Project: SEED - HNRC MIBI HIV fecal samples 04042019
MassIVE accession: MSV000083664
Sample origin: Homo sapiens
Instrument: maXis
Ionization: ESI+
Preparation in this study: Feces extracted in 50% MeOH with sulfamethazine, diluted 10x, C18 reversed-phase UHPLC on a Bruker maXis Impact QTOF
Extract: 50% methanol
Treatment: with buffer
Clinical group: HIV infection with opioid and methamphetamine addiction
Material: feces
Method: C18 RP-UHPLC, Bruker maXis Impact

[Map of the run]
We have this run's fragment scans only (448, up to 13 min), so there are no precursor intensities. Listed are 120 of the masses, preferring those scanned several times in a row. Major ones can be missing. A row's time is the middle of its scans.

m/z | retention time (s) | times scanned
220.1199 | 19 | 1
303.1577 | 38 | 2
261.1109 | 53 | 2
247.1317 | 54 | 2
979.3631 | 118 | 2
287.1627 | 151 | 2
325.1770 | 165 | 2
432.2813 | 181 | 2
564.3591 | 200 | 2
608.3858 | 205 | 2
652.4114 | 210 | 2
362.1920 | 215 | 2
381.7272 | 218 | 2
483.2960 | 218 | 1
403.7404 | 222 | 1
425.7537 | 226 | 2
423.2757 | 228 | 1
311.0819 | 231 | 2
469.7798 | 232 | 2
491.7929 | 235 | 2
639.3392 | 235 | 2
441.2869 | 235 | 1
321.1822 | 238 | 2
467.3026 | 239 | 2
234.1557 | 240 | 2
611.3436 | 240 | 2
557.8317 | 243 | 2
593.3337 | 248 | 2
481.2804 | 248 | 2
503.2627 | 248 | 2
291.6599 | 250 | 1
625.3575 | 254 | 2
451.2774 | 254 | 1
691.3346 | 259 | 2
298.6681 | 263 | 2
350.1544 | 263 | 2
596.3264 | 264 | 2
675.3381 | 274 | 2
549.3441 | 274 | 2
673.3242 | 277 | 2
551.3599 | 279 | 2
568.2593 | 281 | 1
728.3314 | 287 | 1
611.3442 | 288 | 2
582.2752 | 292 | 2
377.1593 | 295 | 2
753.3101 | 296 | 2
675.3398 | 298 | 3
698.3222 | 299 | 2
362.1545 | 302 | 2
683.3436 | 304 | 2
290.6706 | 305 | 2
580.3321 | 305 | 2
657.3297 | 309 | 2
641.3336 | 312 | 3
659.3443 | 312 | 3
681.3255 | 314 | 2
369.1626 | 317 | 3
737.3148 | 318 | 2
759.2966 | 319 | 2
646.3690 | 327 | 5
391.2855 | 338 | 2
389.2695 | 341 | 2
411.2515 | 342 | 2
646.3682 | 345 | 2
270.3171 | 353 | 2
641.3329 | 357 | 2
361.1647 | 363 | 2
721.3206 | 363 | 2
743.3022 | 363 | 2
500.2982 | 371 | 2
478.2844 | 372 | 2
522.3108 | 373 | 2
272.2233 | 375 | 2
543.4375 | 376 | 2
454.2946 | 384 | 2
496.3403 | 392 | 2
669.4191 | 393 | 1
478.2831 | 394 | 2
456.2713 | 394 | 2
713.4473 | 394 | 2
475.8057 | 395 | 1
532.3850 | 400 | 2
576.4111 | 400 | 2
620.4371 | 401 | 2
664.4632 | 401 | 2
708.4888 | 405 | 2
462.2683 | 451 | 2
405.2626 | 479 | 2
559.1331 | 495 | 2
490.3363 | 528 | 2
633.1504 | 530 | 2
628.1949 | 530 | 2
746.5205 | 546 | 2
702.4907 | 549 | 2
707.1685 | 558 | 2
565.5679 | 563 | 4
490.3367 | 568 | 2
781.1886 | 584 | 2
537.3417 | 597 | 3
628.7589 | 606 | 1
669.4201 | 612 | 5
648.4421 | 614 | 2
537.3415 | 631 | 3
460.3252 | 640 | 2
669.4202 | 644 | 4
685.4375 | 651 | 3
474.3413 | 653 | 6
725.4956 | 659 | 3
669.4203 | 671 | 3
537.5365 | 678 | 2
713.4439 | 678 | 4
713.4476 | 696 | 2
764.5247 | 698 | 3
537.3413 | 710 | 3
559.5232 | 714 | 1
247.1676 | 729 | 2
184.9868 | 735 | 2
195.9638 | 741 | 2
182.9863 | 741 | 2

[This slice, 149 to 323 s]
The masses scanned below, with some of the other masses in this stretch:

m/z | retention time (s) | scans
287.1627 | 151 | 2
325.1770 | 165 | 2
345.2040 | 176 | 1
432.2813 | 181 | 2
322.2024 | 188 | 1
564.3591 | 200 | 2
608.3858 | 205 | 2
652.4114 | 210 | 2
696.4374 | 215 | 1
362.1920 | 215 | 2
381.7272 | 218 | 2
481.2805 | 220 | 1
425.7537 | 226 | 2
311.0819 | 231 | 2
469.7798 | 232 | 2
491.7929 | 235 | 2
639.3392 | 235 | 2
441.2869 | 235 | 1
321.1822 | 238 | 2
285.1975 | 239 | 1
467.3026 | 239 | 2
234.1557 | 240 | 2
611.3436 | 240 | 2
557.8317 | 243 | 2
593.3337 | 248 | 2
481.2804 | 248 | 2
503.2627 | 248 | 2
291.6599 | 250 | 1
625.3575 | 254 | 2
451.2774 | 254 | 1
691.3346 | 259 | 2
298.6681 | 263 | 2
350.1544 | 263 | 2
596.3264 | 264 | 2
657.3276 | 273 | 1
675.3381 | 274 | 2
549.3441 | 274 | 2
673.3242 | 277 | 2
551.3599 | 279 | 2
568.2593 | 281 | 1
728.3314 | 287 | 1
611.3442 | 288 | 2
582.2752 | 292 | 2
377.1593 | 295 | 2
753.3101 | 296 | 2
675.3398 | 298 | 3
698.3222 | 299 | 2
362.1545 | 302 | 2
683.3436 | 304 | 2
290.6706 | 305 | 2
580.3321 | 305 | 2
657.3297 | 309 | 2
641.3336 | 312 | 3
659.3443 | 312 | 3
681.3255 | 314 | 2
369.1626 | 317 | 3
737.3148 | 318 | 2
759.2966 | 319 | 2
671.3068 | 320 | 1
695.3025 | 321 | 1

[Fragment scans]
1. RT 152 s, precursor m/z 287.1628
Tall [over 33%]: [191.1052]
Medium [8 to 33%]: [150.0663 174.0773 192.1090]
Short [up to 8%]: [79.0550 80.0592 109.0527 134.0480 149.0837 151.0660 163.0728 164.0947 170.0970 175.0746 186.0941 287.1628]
C14H18N6O, seen as [M+H]+. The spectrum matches abacavir, Nc1nc(NC2CC2)c2ncn(C3C=CC(CO)C3)c2n1 (MSI level 2). Belongs to Nucleosides, nucleotides, and analogues / Nucleoside and nucleotide analogues.
Peak assignments: 109.0527 = C4H5N4+; 134.0480 = C5H4N5+; 149.0837 = C7H9N4+; 163.0728 = C6H7N6+; 164.0947 = C7H10N5+; 174.0773 = C8H8N5+; 175.0746 = C7H7N6+; 191.1052 = C8H11N6+ (piece *n1cnc2c(NC3CC3)nc(N)nc21); 287.1628 = precursor

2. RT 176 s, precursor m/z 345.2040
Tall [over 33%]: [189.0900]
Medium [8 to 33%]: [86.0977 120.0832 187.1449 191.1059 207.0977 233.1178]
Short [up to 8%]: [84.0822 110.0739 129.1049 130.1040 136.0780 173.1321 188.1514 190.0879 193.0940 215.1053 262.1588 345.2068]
Fragments with one fitting formula: 86.0977 C5H12N+, 84.0822 C5H10N+. Formula candidates: C16H29N2O6+, score 0.11. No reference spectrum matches.

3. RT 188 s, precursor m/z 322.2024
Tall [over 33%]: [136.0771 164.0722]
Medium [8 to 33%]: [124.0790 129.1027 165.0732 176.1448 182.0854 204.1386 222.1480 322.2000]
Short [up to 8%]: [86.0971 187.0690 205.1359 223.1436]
Ion formula C18H28NO4+; adduct and structure open.
Peak assignments: 86.0971 = C5H12N+; 136.0771 = C8H10NO+; 164.0722 = C9H10NO2+; 176.1448 = C12H18N+; 204.1386 = C13H18NO+; 322.2000 = precursor

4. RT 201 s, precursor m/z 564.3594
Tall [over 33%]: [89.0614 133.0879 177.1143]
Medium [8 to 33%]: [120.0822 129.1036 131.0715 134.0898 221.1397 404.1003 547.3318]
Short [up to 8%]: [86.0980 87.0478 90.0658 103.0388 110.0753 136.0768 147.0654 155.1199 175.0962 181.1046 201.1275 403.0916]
Ion formula C24H54NO13+; adduct and structure open. Likely class: Organooxygen compounds.
Peak assignments: 89.0614 = C4H9O2+; 103.0388 = C4H7O3+; 131.0715 = C6H11O3+; 133.0879 = C6H13O3+; 147.0654 = C6H11O4+; 175.0962 = C8H15O4+; 177.1143 = C8H17O4+; 201.1275 = C14H17O+; 221.1397 = C10H21O5+; 547.3318 = C24H51O13+ (loss of NH3)

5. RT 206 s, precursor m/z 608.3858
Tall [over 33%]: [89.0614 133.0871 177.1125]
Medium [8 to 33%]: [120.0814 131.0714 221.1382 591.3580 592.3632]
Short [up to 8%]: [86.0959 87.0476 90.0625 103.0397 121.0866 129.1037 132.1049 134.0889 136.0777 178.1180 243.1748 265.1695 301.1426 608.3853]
[M+NH4]+ of C26H54O14. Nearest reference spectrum HO-PEG13-OH, OCCOCCOCCOCCOCCOCCOCCOCCOCCOCCOCCOCCOCCO; the fit is partial, so an isomer is as likely.
Peak assignments: 89.0614 = C4H9O2+; 133.0871 = C6H13O3+; 177.1125 = C8H17O4+; 221.1382 = C10H21O5+; 592.3632 = C25H54NO14+ (loss of CH4); 608.3853 = precursor

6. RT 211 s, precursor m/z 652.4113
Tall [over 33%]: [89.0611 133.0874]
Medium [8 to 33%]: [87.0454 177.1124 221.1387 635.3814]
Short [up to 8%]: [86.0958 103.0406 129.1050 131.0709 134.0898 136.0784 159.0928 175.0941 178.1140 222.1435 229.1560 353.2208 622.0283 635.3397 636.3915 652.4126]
Ion formula C28H62NO15+; adduct and structure open. Likely class: Organooxygen compounds.
Peak assignments: 87.0454 = C4H7O2+; 89.0611 = C4H9O2+; 103.0406 = C4H7O3+; 131.0709 = C6H11O3+; 133.0874 = C6H13O3+; 177.1124 = C8H17O4+; 221.1387 = C10H21O5+; 353.2208 = C16H33O8+; 652.4126 = precursor

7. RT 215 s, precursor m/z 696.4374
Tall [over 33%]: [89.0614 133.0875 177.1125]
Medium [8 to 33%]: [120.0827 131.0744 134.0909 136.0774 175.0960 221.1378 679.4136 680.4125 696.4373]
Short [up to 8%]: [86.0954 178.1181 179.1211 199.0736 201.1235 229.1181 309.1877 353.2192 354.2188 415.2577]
Ion formula C30H66NO16+; adduct and structure open. Likely class: Organooxygen compounds.
Peak assignments: 89.0614 = C4H9O2+; 133.0875 = C6H13O3+; 177.1125 = C8H17O4+; 309.1877 = C21H25O2+; 353.2192 = C16H33O8+; 415.2577 = C18H39O10+; 679.4136 = C30H63O16+ (loss of NH3); 680.4125 = C29H62NO16+ (loss of CH4); 696.4373 = precursor

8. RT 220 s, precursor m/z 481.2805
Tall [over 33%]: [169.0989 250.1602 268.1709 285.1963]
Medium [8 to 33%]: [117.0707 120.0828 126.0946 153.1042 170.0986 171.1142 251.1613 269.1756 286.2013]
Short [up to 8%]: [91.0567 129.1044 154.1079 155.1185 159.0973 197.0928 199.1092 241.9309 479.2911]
Fragments with one fitting formula: 170.0986 C12H12N+, 129.1044 C6H13N2O+. No confident formula. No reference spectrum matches.

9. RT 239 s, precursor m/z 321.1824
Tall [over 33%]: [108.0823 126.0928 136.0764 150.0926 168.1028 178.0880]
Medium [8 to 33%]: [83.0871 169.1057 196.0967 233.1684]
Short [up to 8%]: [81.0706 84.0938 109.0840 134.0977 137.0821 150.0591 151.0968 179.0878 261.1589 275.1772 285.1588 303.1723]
Ion C17H25N2O4+, likely [M+H]+ of C17H24N2O4; structure open.
Peak assignments: 83.0871 = C6H11+; 108.0823 = C7H10N+; 126.0928 = C7H12NO+; 134.0977 = C9H12N+; 136.0764 = C8H10NO+; 150.0926 = C9H12NO+; 168.1028 = C9H14NO2+; 178.0880 = C10H12NO2+; 179.0878 = C14H11+; 196.0967 = C10H14NO3+; 233.1684 = C14H21N2O+ (loss of C3H4O3); 275.1772 = C16H23N2O2+ (loss of CH2O2); 303.1723 = C17H23N2O3+ (loss of H2O)

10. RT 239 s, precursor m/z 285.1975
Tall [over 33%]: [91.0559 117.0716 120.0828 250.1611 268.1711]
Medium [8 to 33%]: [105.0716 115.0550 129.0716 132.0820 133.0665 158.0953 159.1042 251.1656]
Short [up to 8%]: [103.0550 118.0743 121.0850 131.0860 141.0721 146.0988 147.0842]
Tentatively 2,5-diamino-1,6-diphenylhexan-3-ol, NC(Cc1ccccc1)CC(O)C(N)Cc1ccccc1 (C18H24N2O, [M+H]+). Likely class: Benzene and substituted derivatives.
Peak assignments: 91.0559 = C7H7+; 103.0550 = C8H7+; 105.0716 = C8H9+; 115.0550 = C9H7+; 117.0716 = C9H9+; 120.0828 = C8H10N+; 129.0716 = C10H9+; 131.0860 = C10H11+; 132.0820 = C9H10N+; 133.0665 = C9H9O+; 141.0721 = C11H9+; 146.0988 = C10H12N+; 250.1611 = C18H20N+ (loss of H2O + NH3); 268.1711 = C18H22NO+ (loss of NH3)
Structure candidates for C18H24N2O [M+H]+, most likely first: 2,5-diamino-1,6-diphenylhexan-3-ol, NC(Cc1ccccc1)CC(O)C(N)Cc1ccccc1, p=0.63; none of these, p=0.37

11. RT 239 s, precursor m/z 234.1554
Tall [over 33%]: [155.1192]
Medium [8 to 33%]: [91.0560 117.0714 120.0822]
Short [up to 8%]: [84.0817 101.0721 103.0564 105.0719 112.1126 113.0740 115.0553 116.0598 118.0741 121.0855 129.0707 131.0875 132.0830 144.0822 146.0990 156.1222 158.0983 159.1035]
No confident formula. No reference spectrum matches.

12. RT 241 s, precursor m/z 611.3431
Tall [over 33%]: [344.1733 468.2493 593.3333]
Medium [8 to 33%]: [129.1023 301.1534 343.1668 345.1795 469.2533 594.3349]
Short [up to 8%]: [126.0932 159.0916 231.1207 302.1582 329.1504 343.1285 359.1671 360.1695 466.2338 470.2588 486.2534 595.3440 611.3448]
Ion C33H47N4O7+, likely [M+H]+ of C33H46N4O7; structure open. Likely class: Tetrapyrroles and derivatives.
Peak assignments: 129.1023 = C6H13N2O+; 159.0916 = C10H11N2+; 301.1534 = C12H21N4O5+; 344.1733 = C16H26NO7+; 359.1671 = C24H23O3+; 466.2338 = C26H32N3O5+; 468.2493 = C26H34N3O5+; 486.2534 = C27H36NO7+; 593.3333 = C33H45N4O6+ (loss of H2O); 611.3448 = precursor
Structure candidates for C33H46N4O7 [M+H]+, most likely first: CCC1C(C=C2NC(Cc3[nH]c(CC4NC(=O)C(C(C)O)=C4C)c(C)c3CCC(=O)O)=C(CCC(=O)O)C2C)NC(=O)C1C, p=0.06; CC=C1C(O)NC(Cc2[nH]c(C=c3[nH]c(=C(O)C4NC(=O)C(C)C4CC)c(C)c3CCC(=O)O)c(CCC(=O)O)c2C)C1C, p=0.06; none of these, p=0.88

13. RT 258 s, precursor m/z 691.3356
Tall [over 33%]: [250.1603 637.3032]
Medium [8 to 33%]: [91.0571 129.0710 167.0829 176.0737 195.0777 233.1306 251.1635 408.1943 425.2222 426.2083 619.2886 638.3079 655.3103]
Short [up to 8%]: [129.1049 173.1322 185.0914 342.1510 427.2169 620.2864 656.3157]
Neutral losses: 3 H2O to 637.3032. Fragments with one fitting formula: 129.0710 C10H9+. No confident formula. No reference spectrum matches.

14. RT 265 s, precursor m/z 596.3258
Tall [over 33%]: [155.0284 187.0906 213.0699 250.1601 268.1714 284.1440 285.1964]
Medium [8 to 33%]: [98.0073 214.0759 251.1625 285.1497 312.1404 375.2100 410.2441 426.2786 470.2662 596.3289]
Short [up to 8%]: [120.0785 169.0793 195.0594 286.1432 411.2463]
Ion C32H46N5O4S+, likely [M+H]+ of C32H45N5O4S; structure open. Likely class: Carboxylic acids and derivatives.
Peak assignments: 98.0073 = C4H4NS+; 120.0785 = C3H10N3O2+; 155.0284 = C6H7N2OS+; 169.0793 = C8H13N2S+; 187.0906 = C8H15N2OS+; 195.0594 = C9H11N2OS+; 596.3289 = precursor
Structure candidates for C32H45N5O4S [M+H]+, most likely first: CC(C)C(NC(=O)N(C)Cc1csc(C(C)(C)O)n1)C(=O)NC(Cc1ccccc1)CC(O)C(N)Cc1ccccc1, p=0.55; CC(C)C1=NC(CN(C)C(=O)NC(C(=O)NC(Cc2ccccc2)CC(O)C(N)Cc2ccccc2)C(C)C)=CS1=O, p=0.04; CC(C)c1scc(CN(C)C(=O)NC(C(=O)NC(Cc2ccccc2)CC(O)C(N)Cc2ccccc2)C(C)C)[n+]1[O-], p=0.03; none of these, p=0.38

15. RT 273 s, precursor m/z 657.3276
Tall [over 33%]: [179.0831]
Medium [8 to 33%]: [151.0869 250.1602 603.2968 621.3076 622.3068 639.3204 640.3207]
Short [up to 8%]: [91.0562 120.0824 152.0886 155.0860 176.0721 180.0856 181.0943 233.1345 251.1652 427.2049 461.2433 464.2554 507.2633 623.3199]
Best ion formula, uncertain: C37H45N4O7+.
Peak assignments: 91.0562 = C7H7+; 120.0824 = C8H10N+; 151.0869 = C8H11N2O+; 155.0860 = C12H11+; 176.0721 = C10H10NO2+; 179.0831 = C9H11N2O2+; 181.0943 = C4H13N4O4+; 233.1345 = C18H17+; 250.1602 = C18H20N+; 603.2968 = C37H39N4O4+ (loss of 3 H2O); 621.3076 = C37H41N4O5+ (loss of 2 H2O); 639.3204 = C37H43N4O6+ (loss of H2O)

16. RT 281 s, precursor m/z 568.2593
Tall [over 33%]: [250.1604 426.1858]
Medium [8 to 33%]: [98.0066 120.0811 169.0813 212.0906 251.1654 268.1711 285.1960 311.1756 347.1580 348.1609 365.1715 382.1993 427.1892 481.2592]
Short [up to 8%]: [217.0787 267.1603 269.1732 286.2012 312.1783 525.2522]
Ion C29H38N5O5S+, likely [M+H]+ of C29H37N5O5S; structure open. Likely class: Carboxylic acids and derivatives.
Peak assignments: 98.0066 = C4H4NS+; 120.0811 = C8H10N+; 169.0813 = C8H13N2S+; 286.2012 = C15H28NO4+; 365.1715 = C22H25N2OS+; 382.1993 = C22H28N3OS+; 481.2592 = C28H37N2O3S+ (loss of CHN3O2); 525.2522 = C28H37N4O4S+ (loss of HNCO)
Structure candidates for C29H37N5O5S [M+H]+, most likely first: CC(C)C(NC(N)=O)C(=O)NC(Cc1ccccc1)CC(O)C(Cc1ccccc1)NC(=O)OCc1cncs1 (in silico), p=0.23; none of these, p=0.77

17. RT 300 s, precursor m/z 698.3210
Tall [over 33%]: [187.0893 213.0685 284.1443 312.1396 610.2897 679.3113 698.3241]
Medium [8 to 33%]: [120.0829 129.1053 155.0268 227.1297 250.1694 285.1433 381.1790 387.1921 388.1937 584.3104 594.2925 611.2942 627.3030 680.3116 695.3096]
Formula only (level 4): C39H47F3NO5P, [M+H]+.
Peak assignments: 627.3030 = C39H45FO4P+; 680.3116 = C39H46F3NO4P+ (loss of H2O); 698.3241 = precursor

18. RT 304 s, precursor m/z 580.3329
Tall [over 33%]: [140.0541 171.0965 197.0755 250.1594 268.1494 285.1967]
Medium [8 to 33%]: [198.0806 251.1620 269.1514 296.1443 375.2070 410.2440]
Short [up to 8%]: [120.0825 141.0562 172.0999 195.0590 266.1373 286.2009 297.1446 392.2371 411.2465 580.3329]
Ion C32H46N5O3S+, likely [M+H]+ of C32H45N5O3S; structure open. Likely class: Carboxylic acids and derivatives.
Peak assignments: 140.0541 = C7H10NS+; 171.0965 = C8H15N2S+; 197.0755 = C9H13N2OS+; 268.1494 = C13H22N3OS+; 297.1446 = C18H21N2S+; 375.2070 = C24H27N2O2+; 580.3329 = precursor
Structure candidates for C32H45N5O3S [M+H]+, most likely first: CC(C)c1nc(CN(C)C(=O)NC(C(=O)NC(Cc2ccccc2)CC(O)C(N)Cc2ccccc2)C(C)C)cs1, p=0.60; none of these, p=0.40

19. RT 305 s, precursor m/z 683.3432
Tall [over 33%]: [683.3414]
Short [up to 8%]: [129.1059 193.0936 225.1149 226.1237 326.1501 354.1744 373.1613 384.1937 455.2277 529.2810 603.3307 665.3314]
Ion C37H46F3N4O5+; neutral C37H45F3N4O5, RDBE 16; structure open.
Peak assignments: 193.0936 = C5H13N4O4+; 665.3314 = C37H44F3N4O4+ (loss of H2O); 683.3414 = precursor

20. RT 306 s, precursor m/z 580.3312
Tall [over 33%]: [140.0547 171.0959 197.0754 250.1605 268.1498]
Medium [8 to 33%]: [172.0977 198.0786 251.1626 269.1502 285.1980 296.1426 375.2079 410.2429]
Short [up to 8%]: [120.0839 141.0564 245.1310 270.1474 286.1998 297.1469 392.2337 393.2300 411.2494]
Ion C32H46N5O3S+, likely [M+H]+ of C32H45N5O3S; structure open. Likely class: Carboxylic acids and derivatives.
Peak assignments: 120.0839 = C5H14NS+; 140.0547 = C7H10NS+; 171.0959 = C8H15N2S+; 197.0754 = C9H13N2OS+; 245.1310 = C14H17N2O2+; 268.1498 = C13H22N3OS+; 285.1980 = C18H25N2O+; 375.2079 = C24H27N2O2+; 392.2337 = C24H30N3O2+; 410.2429 = C23H32N5S+
Structure candidates for C32H45N5O3S [M+H]+, most likely first: CC(C)c1nc(CN(C)C(=O)NC(C(=O)NC(Cc2ccccc2)CC(O)C(N)Cc2ccccc2)C(C)C)cs1, p=0.60; none of these, p=0.40

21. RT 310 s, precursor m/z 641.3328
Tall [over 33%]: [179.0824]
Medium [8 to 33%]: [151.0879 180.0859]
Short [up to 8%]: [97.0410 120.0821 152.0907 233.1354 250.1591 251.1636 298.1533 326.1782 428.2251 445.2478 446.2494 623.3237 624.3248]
Ion C37H45N4O6+, likely [M+H]+ of C37H44N4O6; structure open. Likely class: Benzene and substituted derivatives.
Peak assignments: 151.0879 = C8H11N2O+; 179.0824 = C9H11N2O2+

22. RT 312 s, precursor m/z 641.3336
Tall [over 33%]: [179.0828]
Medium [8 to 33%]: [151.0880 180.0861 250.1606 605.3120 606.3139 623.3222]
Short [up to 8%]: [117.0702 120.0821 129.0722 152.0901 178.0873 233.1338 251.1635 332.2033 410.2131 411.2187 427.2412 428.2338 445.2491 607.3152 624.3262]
Ion C37H45N4O6+, likely [M+H]+ of C37H44N4O6; structure open. Likely class: Benzene and substituted derivatives.
Peak assignments: 151.0880 = C8H11N2O+; 179.0828 = C9H11N2O2+; 233.1338 = C18H17+; 250.1606 = C18H20N+; 605.3120 = C37H41N4O4+ (loss of 2 H2O); 623.3222 = C37H43N4O5+ (loss of H2O)

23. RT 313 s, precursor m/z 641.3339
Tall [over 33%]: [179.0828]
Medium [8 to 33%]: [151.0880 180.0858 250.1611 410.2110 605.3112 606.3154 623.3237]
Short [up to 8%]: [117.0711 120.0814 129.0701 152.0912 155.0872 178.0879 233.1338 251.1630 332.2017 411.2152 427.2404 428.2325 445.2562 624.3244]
Ion C37H45N4O6+, likely [M+H]+ of C37H44N4O6; structure open. Likely class: Benzene and substituted derivatives.
Peak assignments: 151.0880 = C8H11N2O+; 179.0828 = C9H11N2O2+; 233.1338 = C18H17+; 250.1611 = C18H20N+; 605.3112 = C37H41N4O4+ (loss of 2 H2O); 623.3237 = C37H43N4O5+ (loss of H2O)

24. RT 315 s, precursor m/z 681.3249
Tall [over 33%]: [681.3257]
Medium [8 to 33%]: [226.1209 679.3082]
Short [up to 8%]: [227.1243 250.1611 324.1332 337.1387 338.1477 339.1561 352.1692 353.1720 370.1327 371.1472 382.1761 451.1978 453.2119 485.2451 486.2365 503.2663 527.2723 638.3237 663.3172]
Neutral losses: HNCO to 638.3237. No confident formula. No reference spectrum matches.

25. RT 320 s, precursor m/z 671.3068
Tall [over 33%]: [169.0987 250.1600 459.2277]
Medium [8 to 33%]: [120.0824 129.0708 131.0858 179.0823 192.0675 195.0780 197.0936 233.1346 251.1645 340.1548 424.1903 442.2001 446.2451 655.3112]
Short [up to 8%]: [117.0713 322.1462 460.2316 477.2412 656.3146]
Fragments with one fitting formula: 120.0824 C8H10N+, 117.0713 C9H9+. Formula candidates: C31H47N2O14+, score 0.11. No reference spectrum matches.

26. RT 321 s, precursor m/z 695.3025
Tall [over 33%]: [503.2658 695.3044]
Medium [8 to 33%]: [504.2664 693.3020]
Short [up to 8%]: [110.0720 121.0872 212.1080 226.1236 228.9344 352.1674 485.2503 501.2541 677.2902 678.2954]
Fragments with one fitting formula: 121.0872 C5H13O3+. Formula candidates: C28H47N4O16+, score 0.11. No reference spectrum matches.

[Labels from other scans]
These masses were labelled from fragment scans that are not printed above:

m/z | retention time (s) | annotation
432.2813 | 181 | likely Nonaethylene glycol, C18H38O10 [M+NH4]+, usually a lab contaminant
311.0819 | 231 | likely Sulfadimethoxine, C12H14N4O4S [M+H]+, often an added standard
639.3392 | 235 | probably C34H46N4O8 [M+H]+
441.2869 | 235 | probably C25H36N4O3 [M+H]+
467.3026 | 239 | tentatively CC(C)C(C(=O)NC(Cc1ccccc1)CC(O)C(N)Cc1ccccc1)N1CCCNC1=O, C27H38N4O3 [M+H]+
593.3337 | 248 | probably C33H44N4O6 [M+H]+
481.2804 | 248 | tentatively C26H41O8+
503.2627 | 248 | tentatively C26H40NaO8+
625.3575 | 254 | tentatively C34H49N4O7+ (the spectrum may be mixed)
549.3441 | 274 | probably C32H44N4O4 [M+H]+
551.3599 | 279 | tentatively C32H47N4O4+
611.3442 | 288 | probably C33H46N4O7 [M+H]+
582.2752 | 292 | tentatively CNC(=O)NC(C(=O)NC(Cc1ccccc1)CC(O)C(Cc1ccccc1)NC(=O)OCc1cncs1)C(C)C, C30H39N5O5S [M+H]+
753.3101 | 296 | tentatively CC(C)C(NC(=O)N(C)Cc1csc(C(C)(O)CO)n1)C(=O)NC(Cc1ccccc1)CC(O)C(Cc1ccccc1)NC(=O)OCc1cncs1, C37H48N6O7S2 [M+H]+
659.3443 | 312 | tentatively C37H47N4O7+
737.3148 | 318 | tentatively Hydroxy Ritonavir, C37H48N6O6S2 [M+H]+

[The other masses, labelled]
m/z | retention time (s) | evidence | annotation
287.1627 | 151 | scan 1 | putatively abacavir, C14H18N6O [M+H]+
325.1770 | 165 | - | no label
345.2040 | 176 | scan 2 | no label
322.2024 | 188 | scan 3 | C18H28NO4+
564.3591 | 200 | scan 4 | C24H54NO13+, in a PEG-type series, so probably a contaminant
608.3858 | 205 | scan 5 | tentatively HO-PEG13-OH or an isomer, C26H54O14 [M+NH4]+, usually a lab contaminant
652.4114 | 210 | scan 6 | C28H62NO15+, in a PEG-type series, so probably a contaminant
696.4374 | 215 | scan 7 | C30H66NO16+, in a PEG-type series, so probably a contaminant
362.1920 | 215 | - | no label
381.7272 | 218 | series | probably a PEG-type polymer or detergent, in a series 44.026 Da apart in neutral mass
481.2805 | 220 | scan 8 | no label
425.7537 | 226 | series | probably a PEG-type polymer or detergent, in a series 44.026 Da apart in neutral mass
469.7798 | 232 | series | probably a PEG-type polymer or detergent, in a series 44.026 Da apart in neutral mass
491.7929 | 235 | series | probably a PEG-type polymer or detergent, in a series 44.026 Da apart in neutral mass
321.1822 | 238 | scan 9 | probably C17H24N2O4 [M+H]+
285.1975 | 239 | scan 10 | tentatively 2,5-diamino-1,6-diphenylhexan-3-ol, C18H24N2O [M+H]+
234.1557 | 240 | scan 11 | no label
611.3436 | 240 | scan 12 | probably C33H46N4O7 [M+H]+
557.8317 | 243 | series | probably a PEG-type polymer or detergent, in a series 44.026 Da apart in neutral mass
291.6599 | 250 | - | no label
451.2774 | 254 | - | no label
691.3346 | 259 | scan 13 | no label
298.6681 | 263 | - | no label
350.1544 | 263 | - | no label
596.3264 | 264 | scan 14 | probably C32H45N5O4S [M+H]+
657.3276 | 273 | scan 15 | tentatively C37H45N4O7+
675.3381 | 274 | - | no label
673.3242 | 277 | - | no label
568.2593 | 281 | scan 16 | probably C29H37N5O5S [M+H]+
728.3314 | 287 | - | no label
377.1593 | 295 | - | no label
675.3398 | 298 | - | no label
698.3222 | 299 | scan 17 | probably C39H47F3NO5P [M+H]+
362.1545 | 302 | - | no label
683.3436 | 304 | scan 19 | C37H46F3N4O5+
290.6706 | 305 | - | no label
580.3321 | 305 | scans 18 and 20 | probably C32H45N5O3S [M+H]+
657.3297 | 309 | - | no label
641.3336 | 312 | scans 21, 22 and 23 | probably C37H44N4O6 [M+H]+
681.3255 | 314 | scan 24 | no label
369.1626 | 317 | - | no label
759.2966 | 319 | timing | probably [M+Na]+ of the molecule that gives 737.3148 (tentatively Hydroxy Ritonavir)
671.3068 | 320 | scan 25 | no label
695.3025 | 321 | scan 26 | no label

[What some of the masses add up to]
- At 318 s, 2 masses probably come from one molecule, tentatively Hydroxy Ritonavir (C37H48N6O6S2): 737.3148 [M+H]+ and 759.2966 [M+Na]+.